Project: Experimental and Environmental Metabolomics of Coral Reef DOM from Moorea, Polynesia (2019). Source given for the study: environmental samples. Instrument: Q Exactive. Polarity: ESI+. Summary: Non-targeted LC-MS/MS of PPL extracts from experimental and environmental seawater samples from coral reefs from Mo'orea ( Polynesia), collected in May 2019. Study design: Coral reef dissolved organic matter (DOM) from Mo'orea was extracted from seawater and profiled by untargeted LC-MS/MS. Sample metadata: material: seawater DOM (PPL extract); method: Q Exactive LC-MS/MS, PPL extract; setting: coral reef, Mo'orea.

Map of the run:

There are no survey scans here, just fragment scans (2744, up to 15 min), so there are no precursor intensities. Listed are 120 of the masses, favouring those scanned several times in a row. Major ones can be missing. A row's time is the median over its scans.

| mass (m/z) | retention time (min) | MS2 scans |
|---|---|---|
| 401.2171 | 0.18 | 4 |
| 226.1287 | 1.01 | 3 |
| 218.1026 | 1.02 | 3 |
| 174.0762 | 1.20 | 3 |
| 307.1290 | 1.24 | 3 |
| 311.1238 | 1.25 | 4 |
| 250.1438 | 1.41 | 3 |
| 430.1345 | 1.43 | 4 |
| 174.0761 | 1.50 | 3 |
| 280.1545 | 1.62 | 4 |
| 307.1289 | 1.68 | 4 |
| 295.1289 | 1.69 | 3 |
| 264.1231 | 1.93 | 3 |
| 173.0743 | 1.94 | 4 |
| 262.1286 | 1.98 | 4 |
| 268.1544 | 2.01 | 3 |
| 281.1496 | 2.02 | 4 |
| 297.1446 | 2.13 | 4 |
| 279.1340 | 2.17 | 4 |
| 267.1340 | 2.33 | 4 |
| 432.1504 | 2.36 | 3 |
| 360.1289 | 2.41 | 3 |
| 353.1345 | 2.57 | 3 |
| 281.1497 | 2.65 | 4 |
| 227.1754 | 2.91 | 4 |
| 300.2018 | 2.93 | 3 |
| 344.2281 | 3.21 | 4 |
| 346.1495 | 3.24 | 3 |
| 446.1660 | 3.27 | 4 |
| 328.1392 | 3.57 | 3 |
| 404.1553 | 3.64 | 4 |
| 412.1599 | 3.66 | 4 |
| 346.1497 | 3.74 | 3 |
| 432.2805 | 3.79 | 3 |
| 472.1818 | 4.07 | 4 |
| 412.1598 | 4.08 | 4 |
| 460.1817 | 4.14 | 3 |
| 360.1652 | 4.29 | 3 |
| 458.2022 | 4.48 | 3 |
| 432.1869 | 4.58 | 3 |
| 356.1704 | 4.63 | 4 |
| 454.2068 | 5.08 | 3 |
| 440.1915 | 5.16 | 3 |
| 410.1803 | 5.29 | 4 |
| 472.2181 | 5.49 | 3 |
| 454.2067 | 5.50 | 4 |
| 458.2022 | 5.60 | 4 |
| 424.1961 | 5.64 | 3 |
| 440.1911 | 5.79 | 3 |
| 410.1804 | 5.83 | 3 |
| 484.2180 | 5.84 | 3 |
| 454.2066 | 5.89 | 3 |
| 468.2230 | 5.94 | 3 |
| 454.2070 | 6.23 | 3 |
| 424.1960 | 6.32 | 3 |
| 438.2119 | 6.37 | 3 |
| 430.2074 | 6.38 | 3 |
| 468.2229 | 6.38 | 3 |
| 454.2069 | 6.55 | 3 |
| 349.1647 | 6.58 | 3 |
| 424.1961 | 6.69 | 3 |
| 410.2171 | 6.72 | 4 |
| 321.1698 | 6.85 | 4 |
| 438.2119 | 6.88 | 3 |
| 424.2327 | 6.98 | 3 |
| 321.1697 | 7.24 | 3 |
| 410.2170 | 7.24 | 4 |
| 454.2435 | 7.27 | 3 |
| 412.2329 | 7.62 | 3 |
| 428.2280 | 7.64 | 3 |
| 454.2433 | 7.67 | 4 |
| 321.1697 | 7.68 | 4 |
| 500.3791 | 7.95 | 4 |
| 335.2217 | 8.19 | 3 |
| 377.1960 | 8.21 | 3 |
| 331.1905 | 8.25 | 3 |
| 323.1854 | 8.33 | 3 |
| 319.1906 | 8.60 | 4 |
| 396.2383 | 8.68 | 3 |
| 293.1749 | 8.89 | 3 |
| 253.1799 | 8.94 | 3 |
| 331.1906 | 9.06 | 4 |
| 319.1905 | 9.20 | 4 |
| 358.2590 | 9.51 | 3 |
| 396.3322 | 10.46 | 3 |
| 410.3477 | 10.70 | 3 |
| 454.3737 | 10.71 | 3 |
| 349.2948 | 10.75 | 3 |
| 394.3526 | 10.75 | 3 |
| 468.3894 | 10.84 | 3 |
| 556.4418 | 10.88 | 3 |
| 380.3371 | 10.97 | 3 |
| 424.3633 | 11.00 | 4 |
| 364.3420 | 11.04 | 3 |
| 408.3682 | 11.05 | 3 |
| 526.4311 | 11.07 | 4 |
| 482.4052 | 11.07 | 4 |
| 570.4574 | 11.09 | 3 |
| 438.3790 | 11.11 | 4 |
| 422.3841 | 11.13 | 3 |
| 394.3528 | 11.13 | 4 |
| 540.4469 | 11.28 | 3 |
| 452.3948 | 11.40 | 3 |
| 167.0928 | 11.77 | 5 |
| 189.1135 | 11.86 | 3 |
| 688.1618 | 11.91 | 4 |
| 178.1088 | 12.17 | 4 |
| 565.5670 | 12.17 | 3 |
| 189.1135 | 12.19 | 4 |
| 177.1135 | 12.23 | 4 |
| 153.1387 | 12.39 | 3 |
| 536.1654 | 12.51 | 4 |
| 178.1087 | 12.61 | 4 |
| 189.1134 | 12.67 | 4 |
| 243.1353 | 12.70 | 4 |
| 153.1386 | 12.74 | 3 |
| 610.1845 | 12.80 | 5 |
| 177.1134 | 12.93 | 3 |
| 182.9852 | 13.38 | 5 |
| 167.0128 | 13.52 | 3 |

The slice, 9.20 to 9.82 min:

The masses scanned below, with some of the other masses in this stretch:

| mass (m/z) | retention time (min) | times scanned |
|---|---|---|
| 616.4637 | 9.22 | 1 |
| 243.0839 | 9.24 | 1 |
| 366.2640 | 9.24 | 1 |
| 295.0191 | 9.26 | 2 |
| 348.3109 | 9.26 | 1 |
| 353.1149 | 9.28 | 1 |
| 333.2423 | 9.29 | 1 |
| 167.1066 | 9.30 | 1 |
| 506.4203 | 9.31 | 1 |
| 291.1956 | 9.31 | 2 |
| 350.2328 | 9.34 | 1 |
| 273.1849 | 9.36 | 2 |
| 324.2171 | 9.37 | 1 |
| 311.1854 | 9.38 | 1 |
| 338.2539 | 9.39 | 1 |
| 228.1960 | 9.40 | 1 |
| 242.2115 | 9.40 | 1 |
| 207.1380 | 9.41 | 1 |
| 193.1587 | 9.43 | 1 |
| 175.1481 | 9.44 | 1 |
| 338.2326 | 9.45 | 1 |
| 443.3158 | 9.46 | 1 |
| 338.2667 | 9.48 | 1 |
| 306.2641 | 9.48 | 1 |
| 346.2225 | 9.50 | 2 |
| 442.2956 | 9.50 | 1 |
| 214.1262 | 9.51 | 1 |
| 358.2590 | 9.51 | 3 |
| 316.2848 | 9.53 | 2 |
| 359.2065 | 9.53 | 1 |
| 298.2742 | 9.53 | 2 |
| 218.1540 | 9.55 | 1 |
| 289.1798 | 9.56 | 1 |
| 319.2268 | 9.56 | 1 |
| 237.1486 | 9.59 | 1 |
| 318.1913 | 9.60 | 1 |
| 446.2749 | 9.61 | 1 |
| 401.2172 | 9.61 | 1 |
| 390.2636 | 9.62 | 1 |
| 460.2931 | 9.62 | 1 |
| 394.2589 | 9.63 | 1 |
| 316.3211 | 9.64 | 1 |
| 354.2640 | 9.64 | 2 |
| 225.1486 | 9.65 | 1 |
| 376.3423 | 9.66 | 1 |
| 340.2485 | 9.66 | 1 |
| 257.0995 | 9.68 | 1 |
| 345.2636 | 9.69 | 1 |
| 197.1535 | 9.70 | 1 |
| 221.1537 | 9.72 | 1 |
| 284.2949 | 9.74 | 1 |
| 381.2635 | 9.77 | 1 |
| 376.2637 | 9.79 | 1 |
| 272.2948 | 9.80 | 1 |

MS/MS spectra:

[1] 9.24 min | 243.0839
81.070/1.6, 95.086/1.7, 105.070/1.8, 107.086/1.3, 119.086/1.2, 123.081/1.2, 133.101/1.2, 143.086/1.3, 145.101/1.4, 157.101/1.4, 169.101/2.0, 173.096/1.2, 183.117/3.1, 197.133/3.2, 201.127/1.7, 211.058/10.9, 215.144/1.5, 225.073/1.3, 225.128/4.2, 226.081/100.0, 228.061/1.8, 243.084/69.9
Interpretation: Ion C15H15OS+, likely [M+H]+ of C15H14OS; structure open.
Assigned peaks:
211.058: C14H11S+ (CH4O lost)
226.081: C15H14S+•
243.084: C15H15OS+ (precursor)
Possible structures for C15H14OS [M+H]+ (probability):
9,9-dimethylthioxanthene 10-oxide, CC1(C)c2ccccc2S(=O)c2ccccc21 (0.10)
2,7-dimethyl-9H-thioxanthene 10-oxide, Cc1ccc2c(c1)Cc1cc(C)ccc1S2=O (0.07)
2-ethyl-8-methyldibenzothiophene 5-oxide, CCc1ccc2c(c1)-c1cc(C)ccc1S2=O (0.04)
1,2-dimethyl-9H-thioxanthene 10-oxide, Cc1ccc2c(c1C)Cc1ccccc1S2=O (0.04)
other (0.75)

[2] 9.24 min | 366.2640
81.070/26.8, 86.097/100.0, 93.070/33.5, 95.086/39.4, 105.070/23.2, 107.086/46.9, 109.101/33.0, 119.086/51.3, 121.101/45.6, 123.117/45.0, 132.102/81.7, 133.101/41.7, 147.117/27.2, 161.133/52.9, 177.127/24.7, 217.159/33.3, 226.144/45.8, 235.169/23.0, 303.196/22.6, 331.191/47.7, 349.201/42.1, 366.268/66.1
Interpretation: Formula candidates: C21H36NO4+, score 0.85. If C21H36NO4+: fragment formulas: 303.196 C19H27O3+, 235.169 C15H23O2+, 226.144 C12H20NO3+, 217.159 C15H21O+, 177.127 C12H17O+, 161.133 C12H17+, 147.117 C11H15+, 123.117 C9H15+, 121.101 C9H13+, 119.086 C9H11+, 109.101 C8H13+, 107.086 C8H11+, 105.070 C8H9+, 95.086 C7H11+, 93.070 C7H9+, 81.070 C6H9+. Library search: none.

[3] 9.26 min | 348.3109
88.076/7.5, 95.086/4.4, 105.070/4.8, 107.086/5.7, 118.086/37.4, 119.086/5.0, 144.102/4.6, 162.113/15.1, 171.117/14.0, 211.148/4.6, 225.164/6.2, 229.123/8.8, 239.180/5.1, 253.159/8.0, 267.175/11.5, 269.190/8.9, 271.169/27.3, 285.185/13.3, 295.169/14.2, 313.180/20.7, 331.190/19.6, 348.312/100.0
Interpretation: Composition C19H42NO4+; not identified further. A better scan would help confirm this.

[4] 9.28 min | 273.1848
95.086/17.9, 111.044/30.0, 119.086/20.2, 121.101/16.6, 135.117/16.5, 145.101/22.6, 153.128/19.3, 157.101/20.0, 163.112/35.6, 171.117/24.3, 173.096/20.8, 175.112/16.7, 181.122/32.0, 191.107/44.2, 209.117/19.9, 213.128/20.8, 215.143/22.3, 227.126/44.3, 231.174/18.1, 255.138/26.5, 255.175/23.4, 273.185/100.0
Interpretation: Composition C18H25O2+; not identified further.
Assigned peaks:
95.086: C7H11+
111.044: C6H7O2+
119.086: C9H11+
121.101: C9H13+
135.117: C10H15+
153.128: C10H17O+
157.101: C12H13+
163.112: C11H15O+
171.117: C13H15+
173.096: C12H13O+
175.112: C12H15O+ (C6H10O lost)
181.122: C11H17O2+ (C7H8 lost)
191.107: C12H15O2+ (C6H10 lost)
213.128: C15H17O+ (C3H8O lost)
215.143: C15H19O+ (C3H6O lost)
231.174: C16H23O+ (C2H2O lost)
255.175: C18H23O+ (H2O lost)
273.185: C18H25O2+ (precursor)

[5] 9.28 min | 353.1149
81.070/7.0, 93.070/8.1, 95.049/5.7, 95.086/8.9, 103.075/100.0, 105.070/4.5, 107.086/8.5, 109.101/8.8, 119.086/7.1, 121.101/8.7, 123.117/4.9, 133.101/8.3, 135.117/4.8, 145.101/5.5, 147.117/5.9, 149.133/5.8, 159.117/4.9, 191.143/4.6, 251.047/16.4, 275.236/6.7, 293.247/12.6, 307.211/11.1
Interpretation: Best ion formula, uncertain: C17H22O6P+. A better scan would help confirm this.
Assigned peaks:
81.070: C6H9+
93.070: C7H9+
95.049: C6H7O+
95.086: C7H11+
103.075: C5H11O2+
105.070: C8H9+
107.086: C8H11+
109.101: C8H13+
119.086: C9H11+
121.101: C9H13+
123.117: C9H15+
135.117: C10H15+
147.117: C11H15+
149.133: C11H17+
159.117: C12H15+
191.143: C13H19O+
251.047: C12H12O4P+
Possible structures for C17H21O6P [M+H]+ (probability):
COCCOCCOP(=O)(Oc1ccccc1)Oc1ccccc1 (in silico) (0.12)
other (0.88)

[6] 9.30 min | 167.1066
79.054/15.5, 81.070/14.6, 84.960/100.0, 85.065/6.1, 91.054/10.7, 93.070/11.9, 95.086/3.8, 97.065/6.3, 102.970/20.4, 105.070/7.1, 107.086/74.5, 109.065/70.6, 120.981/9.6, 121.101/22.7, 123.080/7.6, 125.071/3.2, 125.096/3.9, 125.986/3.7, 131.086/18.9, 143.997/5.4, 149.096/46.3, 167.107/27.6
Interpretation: Composition C10H15O2+; not identified further.
Assigned peaks:
79.054: C6H7+ (C4H8O2 lost)
81.070: C6H9+ (C4H6O2 lost)
85.065: C5H9O+ (C5H6O lost)
91.054: C7H7+ (C3H8O2 lost)
93.070: C7H9+ (C3H6O2 lost)
97.065: C6H9O+ (C4H6O lost)
105.070: C8H9+ (C2H6O2 lost)
107.086: C8H11+ (C2H4O2 lost)
109.065: C7H9O+ (C3H6O lost)
121.101: C9H13+ (CH2O2 lost)
123.080: C8H11O+ (C2H4O lost)
131.086: C10H11+ (2 H2O lost)
149.096: C10H13O+ (H2O lost)
167.107: C10H15O2+ (precursor)

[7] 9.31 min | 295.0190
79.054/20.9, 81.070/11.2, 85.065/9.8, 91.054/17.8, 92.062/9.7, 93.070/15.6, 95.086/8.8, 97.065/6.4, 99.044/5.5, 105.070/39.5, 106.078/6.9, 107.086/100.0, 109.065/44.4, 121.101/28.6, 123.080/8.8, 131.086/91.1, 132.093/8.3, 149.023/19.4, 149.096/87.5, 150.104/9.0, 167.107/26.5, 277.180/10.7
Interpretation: Low-mass fragments fit 93.070 C7H9+, 91.054 C7H7+, 85.065 C5H9O+, 81.070 C6H9+, 79.054 C6H7+. Often a marker: 91.054 (benzyl or tropylium); isomers are possible. No formula scored well. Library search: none.

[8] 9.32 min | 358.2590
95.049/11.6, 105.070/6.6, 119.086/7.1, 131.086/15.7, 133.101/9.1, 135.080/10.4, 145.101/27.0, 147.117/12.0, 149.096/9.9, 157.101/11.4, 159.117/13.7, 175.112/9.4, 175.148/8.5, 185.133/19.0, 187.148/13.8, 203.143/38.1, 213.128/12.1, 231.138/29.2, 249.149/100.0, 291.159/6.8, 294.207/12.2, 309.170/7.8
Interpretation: Best ion formula, uncertain: C19H36NO5+. A better scan would help confirm this.

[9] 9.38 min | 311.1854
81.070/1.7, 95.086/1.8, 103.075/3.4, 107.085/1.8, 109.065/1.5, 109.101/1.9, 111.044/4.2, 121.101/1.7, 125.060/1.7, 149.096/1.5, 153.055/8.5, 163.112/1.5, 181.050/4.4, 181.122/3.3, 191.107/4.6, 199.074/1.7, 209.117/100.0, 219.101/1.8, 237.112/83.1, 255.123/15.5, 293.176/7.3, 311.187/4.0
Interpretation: Ion C17H27O5+, likely [M+H]+ of C17H26O5; structure open.
Assigned peaks:
111.044: C6H7O2+
153.055: C8H9O3+
181.050: C9H9O4+
191.107: C12H15O2+
209.117: C12H17O3+
237.112: C13H17O4+ (C4H10O lost)
255.123: C13H19O5+ (C4H8 lost)
293.176: C17H25O4+ (H2O lost)
311.187: C17H27O5+ (precursor)

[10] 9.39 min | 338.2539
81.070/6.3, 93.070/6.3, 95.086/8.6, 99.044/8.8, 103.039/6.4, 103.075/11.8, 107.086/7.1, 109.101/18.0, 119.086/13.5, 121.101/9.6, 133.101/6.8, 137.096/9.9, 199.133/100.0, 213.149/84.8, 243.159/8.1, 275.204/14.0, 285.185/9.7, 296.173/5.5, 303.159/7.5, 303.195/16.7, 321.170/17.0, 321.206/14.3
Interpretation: Ion C16H36NO6+, likely [M+NH4]+ of C16H32O6; structure open. Some main peaks are unassigned, so the spectrum may be mixed.

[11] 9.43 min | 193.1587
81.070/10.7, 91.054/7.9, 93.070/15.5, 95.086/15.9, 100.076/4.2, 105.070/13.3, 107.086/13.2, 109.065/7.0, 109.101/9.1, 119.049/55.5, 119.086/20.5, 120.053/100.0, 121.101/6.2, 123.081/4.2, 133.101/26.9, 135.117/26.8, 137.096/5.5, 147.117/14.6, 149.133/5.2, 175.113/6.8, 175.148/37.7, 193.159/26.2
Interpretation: Composition C13H21O+; not identified further. May be an in-source fragment.
Assigned peaks:
81.070: C6H9+
91.054: C7H7+
93.070: C7H9+
95.086: C7H11+ (C6H10O lost)
105.070: C8H9+ (C5H12O lost)
107.086: C8H11+ (C5H10O lost)
109.065: C7H9O+ (C6H12 lost)
109.101: C8H13+ (C5H8O lost)
119.086: C9H11+ (C4H10O lost)
121.101: C9H13+ (C4H8O lost)
123.081: C8H11O+ (C5H10 lost)
135.117: C10H15+ (C3H6O lost)
137.096: C9H13O+ (C4H8 lost)
147.117: C11H15+ (C2H6O lost)
149.133: C11H17+ (C2H4O lost)
175.148: C13H19+ (H2O lost)
193.159: C13H21O+ (precursor)

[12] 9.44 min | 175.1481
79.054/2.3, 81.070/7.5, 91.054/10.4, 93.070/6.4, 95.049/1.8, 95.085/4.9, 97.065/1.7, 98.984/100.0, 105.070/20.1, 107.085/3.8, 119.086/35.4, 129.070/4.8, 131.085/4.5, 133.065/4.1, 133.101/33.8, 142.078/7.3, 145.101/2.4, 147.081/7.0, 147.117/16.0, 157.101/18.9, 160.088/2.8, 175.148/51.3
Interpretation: Composition C13H19+; not identified further.

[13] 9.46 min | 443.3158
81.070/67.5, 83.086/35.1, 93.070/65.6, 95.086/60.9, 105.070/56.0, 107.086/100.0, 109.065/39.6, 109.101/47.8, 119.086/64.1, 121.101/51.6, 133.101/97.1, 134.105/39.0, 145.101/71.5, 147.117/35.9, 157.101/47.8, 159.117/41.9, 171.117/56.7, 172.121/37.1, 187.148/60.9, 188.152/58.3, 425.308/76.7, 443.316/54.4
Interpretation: Ion C28H43O4+, likely [M+H]+ of C28H42O4; structure open.
Assigned peaks:
81.070: C6H9+
83.086: C6H11+
93.070: C7H9+
95.086: C7H11+
105.070: C8H9+
107.086: C8H11+
109.065: C7H9O+
109.101: C8H13+
119.086: C9H11+
121.101: C9H13+
147.117: C11H15+
157.101: C12H13+
159.117: C12H15+
171.117: C13H15+
187.148: C14H19+
443.316: C28H43O4+ (precursor)

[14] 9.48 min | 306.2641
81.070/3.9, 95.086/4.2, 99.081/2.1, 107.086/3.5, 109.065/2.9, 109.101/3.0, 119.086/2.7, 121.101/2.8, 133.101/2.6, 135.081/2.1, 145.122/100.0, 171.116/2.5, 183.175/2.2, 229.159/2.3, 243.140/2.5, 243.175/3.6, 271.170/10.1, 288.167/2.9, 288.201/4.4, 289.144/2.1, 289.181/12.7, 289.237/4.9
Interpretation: Best ion formula, uncertain: C16H36NO4+.
Assigned peaks:
95.086: C7H11+
145.122: C8H17O2+
289.237: C16H33O4+ (NH3 lost)

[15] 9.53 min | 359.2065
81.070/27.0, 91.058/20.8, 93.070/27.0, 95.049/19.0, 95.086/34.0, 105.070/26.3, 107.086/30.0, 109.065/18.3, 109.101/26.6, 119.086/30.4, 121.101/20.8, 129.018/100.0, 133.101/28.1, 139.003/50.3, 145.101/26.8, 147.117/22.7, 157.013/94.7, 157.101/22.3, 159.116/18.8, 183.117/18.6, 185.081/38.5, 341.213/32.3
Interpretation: Ion C18H31O7+, likely [M+H]+ of C18H30O7; structure open. Likely class: Carboxylic acids and derivatives.
Assigned peaks:
81.070: C6H9+
93.070: C7H9+
95.049: C6H7O+
95.086: C7H11+
105.070: C8H9+
107.086: C8H11+
109.065: C7H9O+
109.101: C8H13+
119.086: C9H11+
121.101: C9H13+
129.018: C5H5O4+
147.117: C11H15+
157.013: C6H5O5+
157.101: C12H13+
159.116: C12H15+
183.117: C14H15+
185.081: C9H13O4+

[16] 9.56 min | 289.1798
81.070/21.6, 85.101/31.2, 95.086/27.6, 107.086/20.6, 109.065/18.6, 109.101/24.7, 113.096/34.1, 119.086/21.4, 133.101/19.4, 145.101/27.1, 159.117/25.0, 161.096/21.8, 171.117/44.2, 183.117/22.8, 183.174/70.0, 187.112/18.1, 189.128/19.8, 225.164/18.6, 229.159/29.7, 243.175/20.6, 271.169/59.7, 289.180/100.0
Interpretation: Composition C18H25O3+; not identified further.
Assigned peaks:
81.070: C6H9+
85.101: C6H13+
95.086: C7H11+
107.086: C8H11+
109.065: C7H9O+
109.101: C8H13+
113.096: C7H13O+
119.086: C9H11+
159.117: C12H15+
161.096: C11H13O+
171.117: C13H15+
183.117: C14H15+
187.112: C13H15O+
189.128: C13H17O+
225.164: C17H21+ (CH2O2 + H2O lost)
229.159: C16H21O+ (C2H4O2 lost)
243.175: C17H23O+ (CH2O2 lost)
271.169: C18H23O2+ (H2O lost)
289.180: C18H25O3+ (precursor)

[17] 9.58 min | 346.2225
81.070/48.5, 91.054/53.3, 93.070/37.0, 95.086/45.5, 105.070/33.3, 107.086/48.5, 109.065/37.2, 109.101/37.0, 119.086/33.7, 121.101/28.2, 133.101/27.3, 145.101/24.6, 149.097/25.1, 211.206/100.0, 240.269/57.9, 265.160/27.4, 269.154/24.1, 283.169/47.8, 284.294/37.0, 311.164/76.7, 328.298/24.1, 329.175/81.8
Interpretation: Ion C17H32NO6+, likely [M+NH4]+ of C17H28O6; structure open. A better scan would help confirm this.
Assigned peaks:
81.070: C6H9+
91.054: C7H7+
93.070: C7H9+
95.086: C7H11+
105.070: C8H9+
107.086: C8H11+
109.065: C7H9O+
109.101: C8H13+
119.086: C9H11+
121.101: C9H13+
149.097: C10H13O+
211.206: C14H27O+

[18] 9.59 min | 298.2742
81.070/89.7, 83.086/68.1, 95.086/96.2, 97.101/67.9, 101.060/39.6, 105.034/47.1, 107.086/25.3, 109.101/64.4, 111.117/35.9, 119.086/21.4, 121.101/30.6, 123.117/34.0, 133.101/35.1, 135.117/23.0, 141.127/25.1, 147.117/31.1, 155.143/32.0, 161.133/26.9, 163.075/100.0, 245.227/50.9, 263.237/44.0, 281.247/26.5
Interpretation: Composition C18H36NO2+; not identified further.
Assigned peaks:
81.070: C6H9+
83.086: C6H11+
95.086: C7H11+
97.101: C7H13+
101.060: C5H9O2+
107.086: C8H11+
109.101: C8H13+
111.117: C8H15+
119.086: C9H11+
121.101: C9H13+
123.117: C9H15+
135.117: C10H15+
141.127: C9H17O+
147.117: C11H15+
155.143: C10H19O+
161.133: C12H17+
245.227: C18H29+ (2 H2O + NH3 lost)
263.237: C18H31O+ (H2O + NH3 lost)
281.247: C18H33O2+ (NH3 lost)

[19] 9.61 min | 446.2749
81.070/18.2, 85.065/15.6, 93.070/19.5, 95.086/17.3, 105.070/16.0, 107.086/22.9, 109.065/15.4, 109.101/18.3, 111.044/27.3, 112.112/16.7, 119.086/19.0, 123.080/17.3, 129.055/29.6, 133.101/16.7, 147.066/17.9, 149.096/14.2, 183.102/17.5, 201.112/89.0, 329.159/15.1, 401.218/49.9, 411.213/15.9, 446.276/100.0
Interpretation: Ion C22H40NO8+, likely [M+NH4]+ of C22H36O8; structure open.
Assigned peaks:
81.070: C6H9+
85.065: C5H9O+
93.070: C7H9+
95.086: C7H11+
105.070: C8H9+
107.086: C8H11+
109.065: C7H9O+
109.101: C8H13+
111.044: C6H7O2+
119.086: C9H11+
123.080: C8H11O+
129.055: C6H9O3+
147.066: C6H11O4+
149.096: C10H13O+
183.102: C10H15O3+
201.112: C10H17O4+
401.218: C20H33O8+ (C2H7N lost)
446.276: C22H40NO8+ (precursor)

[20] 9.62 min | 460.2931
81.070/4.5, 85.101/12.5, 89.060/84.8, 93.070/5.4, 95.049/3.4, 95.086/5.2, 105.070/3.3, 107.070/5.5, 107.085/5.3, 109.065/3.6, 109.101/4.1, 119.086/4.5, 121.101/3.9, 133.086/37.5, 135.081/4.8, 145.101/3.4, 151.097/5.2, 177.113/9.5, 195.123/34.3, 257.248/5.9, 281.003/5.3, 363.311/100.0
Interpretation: Likely CCCCCCCCCCCCOCCOCCOCCOCCOS(=O)(=O)O or a close isomer (C20H42O8S, [M+NH4]+). Likely class: Organic sulfuric acids and derivatives.
Assigned peaks:
81.070: C6H9+
85.101: C6H13+
89.060: C4H9O2+
93.070: C7H9+
95.086: C7H11+
107.070: C4H11O3+
107.085: C8H11+
109.101: C8H13+
119.086: C9H11+
135.081: C9H11O+
151.097: C6H15O4+
177.113: C8H17O4+
195.123: C8H19O5+
257.248: C16H33O2+
363.311: C20H43O5+ (H3NO3S lost)

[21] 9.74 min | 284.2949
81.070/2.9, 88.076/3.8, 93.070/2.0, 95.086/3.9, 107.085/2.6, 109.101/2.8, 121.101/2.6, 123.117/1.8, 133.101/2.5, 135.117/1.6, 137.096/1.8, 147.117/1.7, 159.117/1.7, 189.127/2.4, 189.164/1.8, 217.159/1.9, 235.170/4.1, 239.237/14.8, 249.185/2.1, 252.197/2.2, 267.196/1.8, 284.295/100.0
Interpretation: Best ion formula, uncertain: C18H38NO+.
Assigned peaks:
81.070: C6H9+
88.076: C4H10NO+
93.070: C7H9+
95.086: C7H11+
107.085: C8H11+
109.101: C8H13+
121.101: C9H13+
123.117: C9H15+
135.117: C10H15+
239.237: C16H31O+ (C2H7N lost)
284.295: C18H38NO+ (precursor)

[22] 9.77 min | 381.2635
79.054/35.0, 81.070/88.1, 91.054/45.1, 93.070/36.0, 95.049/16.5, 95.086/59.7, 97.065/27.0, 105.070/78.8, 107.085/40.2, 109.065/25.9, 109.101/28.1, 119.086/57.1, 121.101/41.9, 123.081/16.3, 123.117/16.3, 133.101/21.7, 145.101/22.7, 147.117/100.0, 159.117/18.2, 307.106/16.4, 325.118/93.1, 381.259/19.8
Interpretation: Ion C22H37O5+, likely [M+H]+ of C22H36O5; structure open.
Assigned peaks:
79.054: C6H7+
81.070: C6H9+
91.054: C7H7+
93.070: C7H9+
95.049: C6H7O+
95.086: C7H11+
97.065: C6H9O+
105.070: C8H9+
107.085: C8H11+
109.065: C7H9O+
109.101: C8H13+
119.086: C9H11+
121.101: C9H13+
123.081: C8H11O+
123.117: C9H15+
147.117: C11H15+
159.117: C12H15+

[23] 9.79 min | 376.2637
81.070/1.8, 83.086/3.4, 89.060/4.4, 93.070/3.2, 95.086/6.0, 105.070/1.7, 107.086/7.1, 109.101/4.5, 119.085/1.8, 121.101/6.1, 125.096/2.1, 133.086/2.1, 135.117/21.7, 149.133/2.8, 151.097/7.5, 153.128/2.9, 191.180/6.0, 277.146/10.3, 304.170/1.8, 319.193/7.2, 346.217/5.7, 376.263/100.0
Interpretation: Low-mass fragments fit 153.128 C10H17O+, 151.097 C6H15O4+, 149.133 C11H17+, 135.117 C10H15+, 125.096 C8H13O+, 121.101 C9H13+, 119.085 C9H11+, 109.101 C8H13+, 107.086 C8H11+, 105.070 C8H9+, 95.086 C7H11+, 93.070 C7H9+, 89.060 C4H9O2+, 83.086 C6H11+, 81.070 C6H9+. Often a marker: 89.060 (polyethylene glycol unit); isomers are possible. No formula scored well. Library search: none.

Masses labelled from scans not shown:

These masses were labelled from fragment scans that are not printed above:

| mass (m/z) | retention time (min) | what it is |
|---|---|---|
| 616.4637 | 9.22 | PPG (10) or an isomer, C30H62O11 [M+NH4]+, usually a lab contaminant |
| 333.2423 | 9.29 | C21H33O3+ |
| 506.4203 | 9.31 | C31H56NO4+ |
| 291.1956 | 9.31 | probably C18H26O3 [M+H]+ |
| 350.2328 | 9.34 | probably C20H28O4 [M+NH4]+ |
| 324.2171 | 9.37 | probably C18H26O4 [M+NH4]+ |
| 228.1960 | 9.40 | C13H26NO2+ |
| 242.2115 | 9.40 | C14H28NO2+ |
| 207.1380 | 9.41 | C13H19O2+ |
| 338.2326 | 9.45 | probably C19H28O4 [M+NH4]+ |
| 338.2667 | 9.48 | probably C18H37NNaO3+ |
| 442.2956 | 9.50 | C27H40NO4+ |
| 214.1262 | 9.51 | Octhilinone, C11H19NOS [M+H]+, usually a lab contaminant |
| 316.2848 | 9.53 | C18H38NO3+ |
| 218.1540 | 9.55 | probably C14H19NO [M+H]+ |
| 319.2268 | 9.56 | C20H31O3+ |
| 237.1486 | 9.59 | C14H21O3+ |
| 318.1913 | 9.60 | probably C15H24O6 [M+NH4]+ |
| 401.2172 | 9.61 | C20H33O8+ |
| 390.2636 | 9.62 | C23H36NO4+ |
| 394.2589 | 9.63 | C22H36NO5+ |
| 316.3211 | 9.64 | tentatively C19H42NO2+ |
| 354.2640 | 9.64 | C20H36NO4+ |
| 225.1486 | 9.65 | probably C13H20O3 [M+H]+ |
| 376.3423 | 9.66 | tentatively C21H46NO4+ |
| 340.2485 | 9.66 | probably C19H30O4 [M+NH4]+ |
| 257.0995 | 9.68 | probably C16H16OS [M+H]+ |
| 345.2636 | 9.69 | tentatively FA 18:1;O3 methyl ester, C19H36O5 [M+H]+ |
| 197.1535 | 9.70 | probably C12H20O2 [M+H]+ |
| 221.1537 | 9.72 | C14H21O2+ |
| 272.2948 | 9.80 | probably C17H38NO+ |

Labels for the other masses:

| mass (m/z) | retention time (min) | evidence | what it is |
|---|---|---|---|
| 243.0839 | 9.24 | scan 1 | probably C15H14OS [M+H]+ |
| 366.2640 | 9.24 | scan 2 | unlabelled |
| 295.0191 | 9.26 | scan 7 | unlabelled |
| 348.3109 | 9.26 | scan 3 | probably C19H42NO4+ |
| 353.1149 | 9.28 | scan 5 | tentatively C17H22O6P+ |
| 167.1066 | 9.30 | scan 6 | C10H15O2+ |
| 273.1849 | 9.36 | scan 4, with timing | probably [M+H-H2O]+ of the molecule that gives 291.1956 (C18H26O3) |
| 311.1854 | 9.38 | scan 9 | probably C17H26O5 [M+H]+ |
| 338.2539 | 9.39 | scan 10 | probably C16H32O6 [M+NH4]+ (the spectrum may be mixed) |
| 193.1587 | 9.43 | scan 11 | C13H21O+ |
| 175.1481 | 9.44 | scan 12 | probably C13H19+ |
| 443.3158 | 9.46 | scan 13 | probably C28H42O4 [M+H]+ |
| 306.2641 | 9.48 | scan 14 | tentatively C16H36NO4+ |
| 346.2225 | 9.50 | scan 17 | probably C17H28O6 [M+NH4]+ |
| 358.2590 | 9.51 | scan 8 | tentatively C19H36NO5+ |
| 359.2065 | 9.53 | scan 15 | probably C18H30O7 [M+H]+ |
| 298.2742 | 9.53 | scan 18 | C18H36NO2+ |
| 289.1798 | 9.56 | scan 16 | C18H25O3+ |
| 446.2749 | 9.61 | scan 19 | probably C22H36O8 [M+NH4]+ |
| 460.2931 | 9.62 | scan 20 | likely CCCCCCCCCCCCOCCOCCOCCOCCOS(=O)(=O)O or an isomer, C20H42O8S [M+NH4]+, usually a lab contaminant |
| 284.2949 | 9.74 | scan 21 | tentatively C18H38NO+ |
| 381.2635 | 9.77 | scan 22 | probably C22H36O5 [M+H]+ |
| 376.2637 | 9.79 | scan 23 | unlabelled |

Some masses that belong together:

- At 9.31 min, 2 masses probably come from one molecule, C18H26O3: 291.1956 [M+H]+ and 273.1849 [M+H-H2O]+.